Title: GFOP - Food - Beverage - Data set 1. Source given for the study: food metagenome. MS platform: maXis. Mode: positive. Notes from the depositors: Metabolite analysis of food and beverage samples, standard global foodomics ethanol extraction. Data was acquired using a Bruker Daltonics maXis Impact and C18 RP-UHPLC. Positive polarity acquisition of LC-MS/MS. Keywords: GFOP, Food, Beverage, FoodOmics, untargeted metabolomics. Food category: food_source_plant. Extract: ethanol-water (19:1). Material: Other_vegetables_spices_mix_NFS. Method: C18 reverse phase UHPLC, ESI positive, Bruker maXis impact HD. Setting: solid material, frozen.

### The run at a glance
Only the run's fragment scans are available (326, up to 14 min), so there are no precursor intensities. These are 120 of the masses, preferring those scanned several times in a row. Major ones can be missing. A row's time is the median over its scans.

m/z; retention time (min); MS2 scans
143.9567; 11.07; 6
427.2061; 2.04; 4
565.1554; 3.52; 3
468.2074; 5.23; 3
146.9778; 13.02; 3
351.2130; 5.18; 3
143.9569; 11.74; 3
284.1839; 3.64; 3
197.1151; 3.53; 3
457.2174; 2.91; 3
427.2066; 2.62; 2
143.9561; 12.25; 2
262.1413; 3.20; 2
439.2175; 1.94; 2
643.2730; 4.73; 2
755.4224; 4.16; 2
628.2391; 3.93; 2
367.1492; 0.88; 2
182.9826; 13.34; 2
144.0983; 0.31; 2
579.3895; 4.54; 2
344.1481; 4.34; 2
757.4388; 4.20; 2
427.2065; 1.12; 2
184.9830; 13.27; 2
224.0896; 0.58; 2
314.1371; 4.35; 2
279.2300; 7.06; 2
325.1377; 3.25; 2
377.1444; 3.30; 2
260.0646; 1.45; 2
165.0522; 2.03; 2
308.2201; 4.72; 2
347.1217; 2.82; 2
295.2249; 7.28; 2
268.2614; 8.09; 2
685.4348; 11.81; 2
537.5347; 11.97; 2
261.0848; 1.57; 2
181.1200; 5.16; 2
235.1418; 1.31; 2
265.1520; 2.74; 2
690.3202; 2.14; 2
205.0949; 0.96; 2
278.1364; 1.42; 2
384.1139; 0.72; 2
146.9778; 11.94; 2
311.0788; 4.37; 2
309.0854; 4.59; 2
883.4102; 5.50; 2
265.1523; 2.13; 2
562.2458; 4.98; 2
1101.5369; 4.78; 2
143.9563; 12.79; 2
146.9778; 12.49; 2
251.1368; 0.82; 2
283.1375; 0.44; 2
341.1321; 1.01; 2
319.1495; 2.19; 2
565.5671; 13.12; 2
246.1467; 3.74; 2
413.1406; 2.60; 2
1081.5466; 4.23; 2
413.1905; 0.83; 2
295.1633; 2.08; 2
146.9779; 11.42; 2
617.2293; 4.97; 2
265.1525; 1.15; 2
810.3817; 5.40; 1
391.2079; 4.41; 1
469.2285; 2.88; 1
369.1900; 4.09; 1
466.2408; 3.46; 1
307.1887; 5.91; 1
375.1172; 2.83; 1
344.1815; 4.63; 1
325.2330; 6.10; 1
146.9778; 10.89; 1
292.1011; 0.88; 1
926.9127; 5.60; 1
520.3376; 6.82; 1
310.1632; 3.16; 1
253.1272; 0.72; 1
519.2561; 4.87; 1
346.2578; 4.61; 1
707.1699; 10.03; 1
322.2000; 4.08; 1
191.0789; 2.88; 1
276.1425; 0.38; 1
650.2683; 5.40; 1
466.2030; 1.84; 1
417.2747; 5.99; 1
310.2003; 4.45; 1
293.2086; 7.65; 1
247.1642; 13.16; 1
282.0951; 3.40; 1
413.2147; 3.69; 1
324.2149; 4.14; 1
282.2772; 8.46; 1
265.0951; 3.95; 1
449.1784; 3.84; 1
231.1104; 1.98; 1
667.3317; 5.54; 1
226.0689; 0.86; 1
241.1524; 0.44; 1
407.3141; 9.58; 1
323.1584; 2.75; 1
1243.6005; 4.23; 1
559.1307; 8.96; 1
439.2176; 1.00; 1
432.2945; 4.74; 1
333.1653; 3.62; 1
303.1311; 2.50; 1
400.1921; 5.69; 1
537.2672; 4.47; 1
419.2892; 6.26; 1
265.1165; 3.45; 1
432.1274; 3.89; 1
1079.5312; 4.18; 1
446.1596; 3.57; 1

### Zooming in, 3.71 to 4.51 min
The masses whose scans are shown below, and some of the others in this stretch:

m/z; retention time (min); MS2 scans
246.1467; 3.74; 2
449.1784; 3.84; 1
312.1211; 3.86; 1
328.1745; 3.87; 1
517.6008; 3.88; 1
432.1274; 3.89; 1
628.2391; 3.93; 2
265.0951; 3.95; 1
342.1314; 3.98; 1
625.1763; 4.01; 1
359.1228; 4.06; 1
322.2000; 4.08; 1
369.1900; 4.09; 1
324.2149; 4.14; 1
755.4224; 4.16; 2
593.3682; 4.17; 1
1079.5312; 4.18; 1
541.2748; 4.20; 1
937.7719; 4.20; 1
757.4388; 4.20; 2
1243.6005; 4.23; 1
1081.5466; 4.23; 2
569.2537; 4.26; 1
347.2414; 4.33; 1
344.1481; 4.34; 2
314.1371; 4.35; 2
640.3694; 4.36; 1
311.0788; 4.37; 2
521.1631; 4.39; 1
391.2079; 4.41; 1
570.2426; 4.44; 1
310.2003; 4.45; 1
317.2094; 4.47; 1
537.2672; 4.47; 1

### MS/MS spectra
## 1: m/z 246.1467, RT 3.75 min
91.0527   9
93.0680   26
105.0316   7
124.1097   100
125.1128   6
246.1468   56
Tentatively 3beta-Benzoyloxytropane, CN1C2CCC1CC(OC(=O)c1ccccc1)C2 (C15H19NO2, [M+H]+). Confidence 0.65.
Candidates for C15H19NO2 [M+H]+, with the chance of each: 3beta-Benzoyloxytropane, CN1C2CCC1CC(OC(=O)c1ccccc1)C2 0.65; something else 0.35
Peak formulas, by exact mass: 91.0527 C7H7+; 93.0680 C7H9+; 105.0316 C7H5O+; 124.1097 C8H14N+; 246.1468 precursor

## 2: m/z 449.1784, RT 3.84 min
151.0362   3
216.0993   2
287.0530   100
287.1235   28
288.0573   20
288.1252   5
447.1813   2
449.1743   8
The ion is C21H30NaO9+. A better scan would help confirm this.

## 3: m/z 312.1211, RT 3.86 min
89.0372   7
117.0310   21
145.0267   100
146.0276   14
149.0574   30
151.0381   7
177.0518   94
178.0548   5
The ion is C18H18NO4+. Confidence 1.00.
Peak formulas, by exact mass: 89.0372 C7H5+; 117.0310 C8H5O+; 145.0267 C9H5O2+; 149.0574 C9H9O2+; 151.0381 C8H7O3+; 177.0518 C10H9O3+

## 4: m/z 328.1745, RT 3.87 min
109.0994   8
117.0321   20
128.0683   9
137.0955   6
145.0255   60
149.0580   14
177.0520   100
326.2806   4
Formula candidates: C16H26NO6+ 0.76. Under C16H26NO6+: assigned product ions: 177.0520 C10H9O3+, 149.0580 C9H9O2+, 145.0255 C9H5O2+, 137.0955 C9H13O+, 128.0683 C6H10NO2+, 117.0321 C8H5O+, 109.0994 C8H13+. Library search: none.

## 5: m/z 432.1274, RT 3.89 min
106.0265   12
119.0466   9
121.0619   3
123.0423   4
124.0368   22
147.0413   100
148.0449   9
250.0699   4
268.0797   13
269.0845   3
Likely formula C21H21NO9 ([M+H]+, ion C21H22NO9+). Confidence 0.92.
Candidates for C21H21NO9 [M+H]+, with the chance of each: O=C(C=Cc1ccc(O)cc1)OC1OC(COC(=O)c2cccnc2)C(O)C(O)C1O (in silico) 0.15; O=C(C=Cc1ccc(O)cc1)OCC1OC(OC(=O)c2cccnc2)C(O)C(O)C1O (in silico) 0.04; something else 0.81
Peak formulas, by exact mass: 106.0265 C6H4NO+; 119.0466 C8H7O+; 124.0368 C6H6NO2+; 147.0413 C9H7O2+; 250.0699 C12H12NO5+; 268.0797 C12H14NO6+

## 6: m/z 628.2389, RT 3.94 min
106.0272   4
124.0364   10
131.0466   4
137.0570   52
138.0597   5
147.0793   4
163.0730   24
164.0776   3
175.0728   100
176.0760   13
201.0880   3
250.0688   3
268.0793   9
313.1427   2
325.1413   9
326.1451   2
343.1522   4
The ion is C32H38NO12+. Confidence 0.92.
Peak formulas, by exact mass: 131.0466 C9H7O+; 137.0570 C8H9O2+; 163.0730 C10H11O2+; 175.0728 C11H11O2+; 268.0793 C12H14NO6+; 325.1413 C20H21O4+

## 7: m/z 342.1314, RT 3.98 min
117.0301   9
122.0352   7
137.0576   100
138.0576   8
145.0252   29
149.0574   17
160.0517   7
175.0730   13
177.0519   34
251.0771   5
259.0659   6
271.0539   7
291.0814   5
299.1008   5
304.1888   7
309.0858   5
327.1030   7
Best ion formula, uncertain: C19H20NO5+. A better scan would help confirm this. Confidence 0.87.
Peak formulas, by exact mass: 137.0576 C8H9O2+; 149.0574 C9H9O2+; 175.0730 C11H11O2+; 177.0519 C10H9O3+

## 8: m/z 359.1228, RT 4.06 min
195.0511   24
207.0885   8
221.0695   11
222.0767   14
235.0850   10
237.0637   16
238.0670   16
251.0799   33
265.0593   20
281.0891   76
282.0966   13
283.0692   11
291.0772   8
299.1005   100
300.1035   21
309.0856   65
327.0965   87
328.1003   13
Likely formula C18H18N2O6 ([M+H]+, ion C18H19N2O6+). Confidence 0.97.
Peak formulas, by exact mass: 207.0885 C14H11N2+; 221.0695 C14H9N2O+; 235.0850 C15H11N2O+; 237.0637 C14H9N2O2+; 238.0670 C11H12NO5+; 251.0799 C15H11N2O2+; 265.0593 C15H9N2O3+; 281.0891 C16H13N2O3+ (loss of C2H6O3); 283.0692 C15H11N2O4+ (loss of C3H8O2); 299.1005 C16H15N2O4+ (loss of C2H4O2); 309.0856 C17H13N2O4+; 327.0965 C17H15N2O5+ (loss of CH4O)

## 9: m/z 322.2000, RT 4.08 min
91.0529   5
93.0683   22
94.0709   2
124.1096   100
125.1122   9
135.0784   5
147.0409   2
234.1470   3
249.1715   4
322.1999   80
Likely formula C18H27NO4 ([M+H]+, ion C18H28NO4+). Confidence 0.98.
Peak formulas, by exact mass: 91.0529 C7H7+; 93.0683 C7H9+; 124.1096 C8H14N+; 135.0784 C9H11O+; 322.1999 precursor

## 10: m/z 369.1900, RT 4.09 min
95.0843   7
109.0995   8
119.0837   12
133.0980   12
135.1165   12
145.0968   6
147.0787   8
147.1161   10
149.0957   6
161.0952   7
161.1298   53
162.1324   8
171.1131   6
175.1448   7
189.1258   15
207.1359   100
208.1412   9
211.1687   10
Likely formula C19H28O7 ([M+H]+, ion C19H29O7+). Confidence 0.84.
Peak formulas, by exact mass: 95.0843 C7H11+; 109.0995 C8H13+; 119.0837 C9H11+; 135.1165 C10H15+; 147.0787 C10H11O+; 147.1161 C11H15+; 149.0957 C10H13O+; 161.0952 C11H13O+; 161.1298 C12H17+; 175.1448 C13H19+; 189.1258 C13H17O+; 207.1359 C13H19O2+; 211.1687 C13H23O2+

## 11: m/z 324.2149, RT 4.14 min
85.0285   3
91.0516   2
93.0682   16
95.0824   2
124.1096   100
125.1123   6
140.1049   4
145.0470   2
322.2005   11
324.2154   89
Likely formula C18H29NO4 ([M+H]+, ion C18H30NO4+). Confidence 0.98.
Candidates for C18H29NO4 [M+H]+, with the chance of each: CN1C2CCC1CC(OC(=O)C1C(O)C(O)C3CC1C3(C)C)C2 0.24; something else 0.76
Peak formulas, by exact mass: 93.0682 C7H9+; 124.1096 C8H14N+; 324.2154 precursor

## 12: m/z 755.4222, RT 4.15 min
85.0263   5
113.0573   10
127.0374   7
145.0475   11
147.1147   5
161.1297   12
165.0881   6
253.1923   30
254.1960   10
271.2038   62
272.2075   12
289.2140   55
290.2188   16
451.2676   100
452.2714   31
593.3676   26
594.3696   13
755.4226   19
Best ion formula, uncertain: C39H63O14+. Confidence 0.90.
Peak formulas, by exact mass: 85.0263 C4H5O2+; 113.0573 C6H9O2+; 127.0374 C6H7O3+; 145.0475 C6H9O4+; 147.1147 C11H15+; 161.1297 C12H17+; 165.0881 C10H13O2+; 253.1923 C19H25+; 271.2038 C19H27O+; 289.2140 C19H29O2+; 451.2676 C25H39O7+; 593.3676 C33H53O9+; 755.4226 precursor

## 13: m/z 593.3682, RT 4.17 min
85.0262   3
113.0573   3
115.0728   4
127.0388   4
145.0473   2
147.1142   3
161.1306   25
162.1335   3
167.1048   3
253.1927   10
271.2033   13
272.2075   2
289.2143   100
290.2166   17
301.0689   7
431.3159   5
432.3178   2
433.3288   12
The ion is C33H53O9+. Confidence 0.98.
Peak formulas, by exact mass: 115.0728 C6H11O2+; 127.0388 C6H7O3+; 161.1306 C12H17+; 253.1927 C19H25+; 271.2033 C19H27O+; 289.2143 C19H29O2+; 301.0689 C16H13O6+; 433.3288 C27H45O4+

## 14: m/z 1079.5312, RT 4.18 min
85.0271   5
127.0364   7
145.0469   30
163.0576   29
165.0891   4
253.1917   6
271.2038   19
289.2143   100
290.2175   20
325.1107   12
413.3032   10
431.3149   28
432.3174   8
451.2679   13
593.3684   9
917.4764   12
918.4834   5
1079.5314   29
The ion is C51H83O24+. Confidence 1.00.
Candidates for C51H84O25 [M+H-H2O]+, with the chance of each: C=C(CCC1(O)OC2CC3C4CCC5CC(OC6OC(CO)C(OC7OC(CO)C(O)C(O)C7OC7OC(CO)C(O)C(O)C7O)C(O)C6O)C(O)CC5(C)C4CCC3(C)C2C1C)COC1OC(CO)C(O)C(O)C1O 0.15; C=C(CCC1(O)OC2CC3C4CCC5CC(OC6OC(CO)C(OC7OC(CO)C(O)C(O)C7OC7OC(CO)C(O)C(O)C7O)C(O)C6O)CCC5(C)C4CC(O)C3(C)C2C1C)COC1OC(CO)C(O)C(O)C1O 0.06; something else 0.79
Peak formulas, by exact mass: 85.0271 C4H5O2+; 127.0364 C6H7O3+; 145.0469 C6H9O4+; 163.0576 C6H11O5+; 165.0891 C10H13O2+; 253.1917 C19H25+; 271.2038 C19H27O+; 289.2143 C19H29O2+; 325.1107 C12H21O10+; 413.3032 C27H41O3+; 431.3149 C27H43O4+; 451.2679 C25H39O7+

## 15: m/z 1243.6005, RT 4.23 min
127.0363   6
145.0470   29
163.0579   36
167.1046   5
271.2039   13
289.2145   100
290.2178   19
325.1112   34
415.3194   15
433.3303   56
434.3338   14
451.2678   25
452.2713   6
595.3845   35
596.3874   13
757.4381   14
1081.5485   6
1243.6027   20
Tentatively CC1CCC2(OC1)OC1CC3C4CCC5CC(OC6OC(CO)C(O)C(OC7OC(CO)C(OC8OC(CO)C(O)C(OC9OC(CO)C(O)C(O)C9O)C8OC8OC(CO)C(O)C(O)C8O)C(O)C7O)C6O)C(O)CC5(C)C4CCC3(C)C1C2C or a related isomer (C57H94O29, [M+H]+). Confidence 0.52. Class: Steroids and steroid derivatives.
Peak formulas, by exact mass: 127.0363 C6H7O3+; 145.0470 C6H9O4+; 163.0579 C6H11O5+; 167.1046 C10H15O2+; 271.2039 C19H27O+; 289.2145 C19H29O2+; 325.1112 C12H21O10+; 415.3194 C27H43O3+; 433.3303 C27H45O4+; 451.2678 C25H39O7+; 757.4381 C43H65O11+

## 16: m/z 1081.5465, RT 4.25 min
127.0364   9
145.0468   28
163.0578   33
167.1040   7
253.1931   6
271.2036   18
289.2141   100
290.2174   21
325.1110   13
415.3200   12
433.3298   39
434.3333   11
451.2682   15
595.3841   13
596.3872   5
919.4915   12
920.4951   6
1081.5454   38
The ion is C51H85O24+. Confidence 0.99.
Peak formulas, by exact mass: 127.0364 C6H7O3+; 145.0468 C6H9O4+; 163.0578 C6H11O5+; 167.1040 C10H15O2+; 253.1931 C19H25+; 271.2036 C19H27O+; 289.2141 C19H29O2+; 325.1110 C12H21O10+; 415.3200 C27H43O3+; 433.3298 C27H45O4+; 451.2682 C25H39O7+

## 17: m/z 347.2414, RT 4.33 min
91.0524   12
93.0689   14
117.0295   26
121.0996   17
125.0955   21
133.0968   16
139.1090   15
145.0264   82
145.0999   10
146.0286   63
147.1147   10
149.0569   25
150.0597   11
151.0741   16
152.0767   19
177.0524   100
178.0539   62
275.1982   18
By mass alone: 145.0999 C11H13+, 93.0689 C7H9+. No confident formula. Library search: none.

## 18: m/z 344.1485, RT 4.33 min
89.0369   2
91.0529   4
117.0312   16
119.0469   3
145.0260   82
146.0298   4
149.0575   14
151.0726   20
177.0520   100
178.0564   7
[M+H]+ of n-feruloyl-3-methoxytyramine (C19H21NO5); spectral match. COc1cc(C=CC(O)=NCCc2ccc(O)c(OC)c2)ccc1O A positional isomer or stereoisomer could give the same spectrum.
Peak formulas, by exact mass: 117.0312 C8H5O+; 119.0469 C8H7O+; 145.0260 C9H5O2+; 149.0575 C9H9O2+; 151.0726 C9H11O2+; 177.0520 C10H9O3+

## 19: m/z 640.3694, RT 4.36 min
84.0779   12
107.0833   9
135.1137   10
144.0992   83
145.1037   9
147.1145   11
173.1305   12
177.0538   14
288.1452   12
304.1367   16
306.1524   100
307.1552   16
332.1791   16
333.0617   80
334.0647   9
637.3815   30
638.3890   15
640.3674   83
Best ion formula, uncertain: C34H50N5O7+. This ion alone may not settle the call. Confidence 0.67.
Peak formulas, by exact mass: 107.0833 C8H11+; 147.1145 C11H15+; 173.1305 C13H17+; 177.0538 C10H9O3+; 332.1791 C14H26N3O6+; 640.3674 precursor

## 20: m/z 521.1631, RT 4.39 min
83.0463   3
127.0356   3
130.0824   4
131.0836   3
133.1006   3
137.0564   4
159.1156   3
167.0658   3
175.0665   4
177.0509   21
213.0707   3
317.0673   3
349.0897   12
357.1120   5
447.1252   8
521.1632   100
Best ion formula, uncertain: C25H29O12+. A better scan would help confirm this.

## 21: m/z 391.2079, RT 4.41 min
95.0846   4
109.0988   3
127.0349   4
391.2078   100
Best ion formula, uncertain: C20H32NaO6+. Confidence 0.79.
Peak formulas, by exact mass: 95.0846 C7H11+; 127.0349 C4H8NaO3+; 391.2078 precursor

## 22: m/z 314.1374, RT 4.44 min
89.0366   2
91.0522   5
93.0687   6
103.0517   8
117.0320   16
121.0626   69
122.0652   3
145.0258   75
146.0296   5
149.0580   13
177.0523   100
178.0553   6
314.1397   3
[M+H]+, C18H19NO4, COc1cc(C=CC(=O)NCCc2ccc(O)cc2)ccc1O, feruloyltyramine [level 2].
Peak formulas, by exact mass: 89.0366 C7H5+; 91.0522 C7H7+ benzyl/tropylium; 93.0687 C7H9+; 103.0517 C8H7+; 117.0320 C8H5O+; 121.0626 C8H9O+ (*CCc1ccc(O)cc1); 145.0258 C9H5O2+; 149.0580 C9H9O2+ (*C=Cc1ccc(O)c(OC)c1); 177.0523 C10H9O3+ feruloyl acylium

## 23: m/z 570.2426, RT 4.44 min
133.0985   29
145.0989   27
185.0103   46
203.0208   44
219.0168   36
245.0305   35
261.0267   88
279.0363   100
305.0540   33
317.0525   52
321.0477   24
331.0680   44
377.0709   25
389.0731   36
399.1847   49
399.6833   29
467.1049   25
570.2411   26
No confident formula. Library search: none.

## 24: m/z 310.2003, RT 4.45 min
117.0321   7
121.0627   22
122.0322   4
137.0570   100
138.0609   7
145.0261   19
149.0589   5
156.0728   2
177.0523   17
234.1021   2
Likely formula C17H24O4 ([M+NH4]+, ion C17H28NO4+). Confidence 0.74. Class: Phenols.
Candidates for C17H24O4 [M+NH4]+, with the chance of each: Gingerdione, CCCCCC(=O)CC(=O)CCc1ccc(O)c(OC)c1 0.23; 6-Hydroxyshogaol, CCCCC(O)C=CC(=O)CCc1ccc(O)c(OC)c1 0.05; something else 0.72
Peak formulas, by exact mass: 117.0321 C8H5O+; 121.0627 C8H9O+; 137.0570 C8H9O2+; 145.0261 C9H5O2+; 149.0589 C9H9O2+

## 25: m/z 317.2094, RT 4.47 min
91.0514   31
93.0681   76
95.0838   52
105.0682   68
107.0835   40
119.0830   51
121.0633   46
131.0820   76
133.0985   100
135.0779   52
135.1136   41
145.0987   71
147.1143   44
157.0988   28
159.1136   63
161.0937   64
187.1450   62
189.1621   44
The ion is C20H29O3+. Confidence 1.00.
Candidates for C20H28O3 [M+H]+, with the chance of each: CC1CCC2(C)C(CCC3OC32C)C1(C)CC(=O)c1ccoc1 0.08; C=CC1(C)CC2CCC3C(C)(C(=O)O)CCCC3(C)C2=CC1=O 0.07; CC1=CC(=O)OC1CC1(C)C(C)CCC2(C)C(C=O)=CCCC21 0.05; hydroxyretinoate, CC(C=CC1=C(C)C(O)CCC1(C)C)=CC=CC(C)=CC(=O)O 0.03; something else 0.77
Peak formulas, by exact mass: 93.0681 C7H9+; 95.0838 C7H11+; 105.0682 C8H9+; 107.0835 C8H11+; 119.0830 C9H11+; 121.0633 C8H9O+; 133.0985 C10H13+; 135.0779 C9H11O+; 145.0987 C11H13+; 147.1143 C11H15+; 157.0988 C12H13+; 161.0937 C11H13O+; 187.1450 C14H19+; 189.1621 C14H21+

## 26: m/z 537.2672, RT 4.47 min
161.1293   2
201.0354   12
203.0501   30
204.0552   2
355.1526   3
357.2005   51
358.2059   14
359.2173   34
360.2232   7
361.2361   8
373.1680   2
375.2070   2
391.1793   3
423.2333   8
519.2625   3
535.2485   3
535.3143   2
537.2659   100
Likely formula C26H42O10 ([M+Na]+, ion C26H42NaO10+). Confidence 0.92.
Peak formulas, by exact mass: 201.0354 C6H10NaO6+; 203.0501 C6H12NaO6+; 357.2005 C20H30NaO4+; 361.2361 C22H33O4+; 537.2659 precursor

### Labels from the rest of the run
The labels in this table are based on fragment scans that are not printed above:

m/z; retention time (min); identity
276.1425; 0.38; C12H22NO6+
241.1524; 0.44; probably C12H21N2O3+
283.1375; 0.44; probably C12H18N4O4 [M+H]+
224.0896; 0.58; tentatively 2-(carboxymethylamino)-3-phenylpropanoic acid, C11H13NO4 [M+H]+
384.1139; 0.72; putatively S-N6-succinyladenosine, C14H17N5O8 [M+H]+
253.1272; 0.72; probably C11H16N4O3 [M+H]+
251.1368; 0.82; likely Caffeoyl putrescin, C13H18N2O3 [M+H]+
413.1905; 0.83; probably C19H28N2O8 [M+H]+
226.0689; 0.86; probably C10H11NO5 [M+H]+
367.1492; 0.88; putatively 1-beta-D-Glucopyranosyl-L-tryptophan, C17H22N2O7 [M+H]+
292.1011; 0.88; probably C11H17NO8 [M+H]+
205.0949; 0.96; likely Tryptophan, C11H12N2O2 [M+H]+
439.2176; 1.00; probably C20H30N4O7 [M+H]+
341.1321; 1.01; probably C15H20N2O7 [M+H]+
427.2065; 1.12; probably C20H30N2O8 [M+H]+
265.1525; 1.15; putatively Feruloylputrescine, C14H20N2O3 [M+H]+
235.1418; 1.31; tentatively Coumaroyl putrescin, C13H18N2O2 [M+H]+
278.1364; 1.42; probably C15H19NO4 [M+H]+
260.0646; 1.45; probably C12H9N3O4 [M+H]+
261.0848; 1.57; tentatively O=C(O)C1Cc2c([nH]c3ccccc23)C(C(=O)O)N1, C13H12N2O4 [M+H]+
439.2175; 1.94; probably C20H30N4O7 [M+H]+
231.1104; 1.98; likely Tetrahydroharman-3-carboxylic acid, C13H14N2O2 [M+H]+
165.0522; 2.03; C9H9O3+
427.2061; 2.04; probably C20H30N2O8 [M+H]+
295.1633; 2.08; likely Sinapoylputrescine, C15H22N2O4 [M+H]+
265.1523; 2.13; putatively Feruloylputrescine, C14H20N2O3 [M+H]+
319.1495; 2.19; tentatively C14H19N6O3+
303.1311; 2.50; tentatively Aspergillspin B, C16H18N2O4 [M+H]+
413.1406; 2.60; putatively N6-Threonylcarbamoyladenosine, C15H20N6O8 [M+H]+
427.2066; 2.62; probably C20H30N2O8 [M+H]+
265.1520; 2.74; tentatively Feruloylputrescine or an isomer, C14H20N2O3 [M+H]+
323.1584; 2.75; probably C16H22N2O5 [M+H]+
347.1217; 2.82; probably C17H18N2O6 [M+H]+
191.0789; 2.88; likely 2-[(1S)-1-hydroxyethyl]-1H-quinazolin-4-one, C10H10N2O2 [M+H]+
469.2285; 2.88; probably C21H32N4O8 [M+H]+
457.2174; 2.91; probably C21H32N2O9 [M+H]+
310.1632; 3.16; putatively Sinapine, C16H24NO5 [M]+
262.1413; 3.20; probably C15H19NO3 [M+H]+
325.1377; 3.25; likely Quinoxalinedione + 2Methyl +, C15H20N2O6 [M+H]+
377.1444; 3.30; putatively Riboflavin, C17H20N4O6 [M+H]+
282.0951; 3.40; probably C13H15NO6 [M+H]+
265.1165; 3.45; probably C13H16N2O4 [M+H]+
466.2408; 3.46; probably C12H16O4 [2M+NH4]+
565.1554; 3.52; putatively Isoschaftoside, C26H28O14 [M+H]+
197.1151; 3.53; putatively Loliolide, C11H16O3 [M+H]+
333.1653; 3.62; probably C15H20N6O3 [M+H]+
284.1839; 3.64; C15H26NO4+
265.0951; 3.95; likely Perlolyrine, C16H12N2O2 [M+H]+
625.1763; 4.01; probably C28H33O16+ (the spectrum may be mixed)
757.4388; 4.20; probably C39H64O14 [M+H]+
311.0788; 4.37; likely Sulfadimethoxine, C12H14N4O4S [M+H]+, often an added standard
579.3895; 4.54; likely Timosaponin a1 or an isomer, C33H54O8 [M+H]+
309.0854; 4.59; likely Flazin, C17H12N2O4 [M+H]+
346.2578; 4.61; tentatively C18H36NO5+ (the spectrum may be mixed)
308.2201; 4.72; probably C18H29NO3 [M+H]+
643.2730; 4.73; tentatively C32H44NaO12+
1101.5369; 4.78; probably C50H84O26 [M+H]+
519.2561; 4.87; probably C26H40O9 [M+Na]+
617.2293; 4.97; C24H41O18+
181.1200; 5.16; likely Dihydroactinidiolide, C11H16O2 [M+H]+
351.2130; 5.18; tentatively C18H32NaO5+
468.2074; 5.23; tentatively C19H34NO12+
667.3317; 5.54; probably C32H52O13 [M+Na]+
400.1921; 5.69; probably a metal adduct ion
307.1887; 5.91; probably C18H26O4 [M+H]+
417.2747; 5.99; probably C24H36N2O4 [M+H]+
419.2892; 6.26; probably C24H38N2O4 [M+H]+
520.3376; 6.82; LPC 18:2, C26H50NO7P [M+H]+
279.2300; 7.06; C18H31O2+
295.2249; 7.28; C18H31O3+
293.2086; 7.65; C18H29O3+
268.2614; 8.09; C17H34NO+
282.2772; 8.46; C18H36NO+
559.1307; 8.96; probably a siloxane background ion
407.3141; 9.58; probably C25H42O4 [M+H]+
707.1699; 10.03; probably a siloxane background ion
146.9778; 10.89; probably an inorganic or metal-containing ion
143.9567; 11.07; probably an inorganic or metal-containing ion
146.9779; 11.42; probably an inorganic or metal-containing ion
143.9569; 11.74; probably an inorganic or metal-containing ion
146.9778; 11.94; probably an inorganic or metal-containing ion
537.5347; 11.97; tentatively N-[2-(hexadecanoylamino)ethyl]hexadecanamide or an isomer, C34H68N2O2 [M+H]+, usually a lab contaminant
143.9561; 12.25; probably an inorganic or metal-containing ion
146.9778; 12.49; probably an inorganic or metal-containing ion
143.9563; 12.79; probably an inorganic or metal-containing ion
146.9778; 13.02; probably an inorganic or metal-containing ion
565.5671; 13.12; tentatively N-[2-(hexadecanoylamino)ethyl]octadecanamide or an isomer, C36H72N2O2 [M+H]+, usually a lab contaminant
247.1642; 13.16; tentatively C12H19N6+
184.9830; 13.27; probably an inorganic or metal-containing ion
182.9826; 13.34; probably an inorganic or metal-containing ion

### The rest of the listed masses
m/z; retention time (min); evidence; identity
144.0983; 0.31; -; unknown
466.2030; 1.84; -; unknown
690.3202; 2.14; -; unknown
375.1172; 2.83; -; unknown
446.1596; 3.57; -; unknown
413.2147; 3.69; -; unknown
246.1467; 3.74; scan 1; tentatively 3beta-Benzoyloxytropane, C15H19NO2 [M+H]+
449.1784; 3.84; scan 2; probably C21H30NaO9+
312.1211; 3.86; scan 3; C18H18NO4+
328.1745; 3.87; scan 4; unknown
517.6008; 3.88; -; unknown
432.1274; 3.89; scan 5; probably C21H21NO9 [M+H]+
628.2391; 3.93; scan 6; C32H38NO12+
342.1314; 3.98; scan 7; tentatively C19H20NO5+
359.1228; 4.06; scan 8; probably C18H18N2O6 [M+H]+
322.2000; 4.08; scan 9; probably C18H27NO4 [M+H]+
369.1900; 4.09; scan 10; probably C19H28O7 [M+H]+
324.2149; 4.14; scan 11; probably C18H29NO4 [M+H]+
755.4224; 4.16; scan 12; tentatively C39H63O14+
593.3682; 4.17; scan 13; C33H53O9+
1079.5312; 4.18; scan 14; C51H83O24+
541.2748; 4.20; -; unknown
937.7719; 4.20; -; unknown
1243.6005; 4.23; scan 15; tentatively CC1CCC2(OC1)OC1CC3C4CCC5CC(OC6OC(CO)C(O)C(OC7OC(CO)C(OC8OC(CO)C(O)C(OC9OC(CO)C(O)C(O)C9O)C8OC8OC(CO)C(O)C(O)C8O)C(O)C7O)C6O)C(O)CC5(C)C4CCC3(C)C1C2C or an isomer, C57H94O29 [M+H]+
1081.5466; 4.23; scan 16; C51H85O24+
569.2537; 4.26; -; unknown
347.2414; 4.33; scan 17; unknown
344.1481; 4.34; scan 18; putatively n-feruloyl-3-methoxytyramine, C19H21NO5 [M+H]+
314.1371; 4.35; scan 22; putatively feruloyltyramine, C18H19NO4 [M+H]+
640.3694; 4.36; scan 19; tentatively C34H50N5O7+
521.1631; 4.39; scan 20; tentatively C25H29O12+
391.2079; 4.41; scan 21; tentatively C20H32NaO6+
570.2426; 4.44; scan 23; unknown
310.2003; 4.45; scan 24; probably C17H24O4 [M+NH4]+
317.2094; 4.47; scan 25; C20H29O3+
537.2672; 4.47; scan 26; probably C26H42O10 [M+Na]+
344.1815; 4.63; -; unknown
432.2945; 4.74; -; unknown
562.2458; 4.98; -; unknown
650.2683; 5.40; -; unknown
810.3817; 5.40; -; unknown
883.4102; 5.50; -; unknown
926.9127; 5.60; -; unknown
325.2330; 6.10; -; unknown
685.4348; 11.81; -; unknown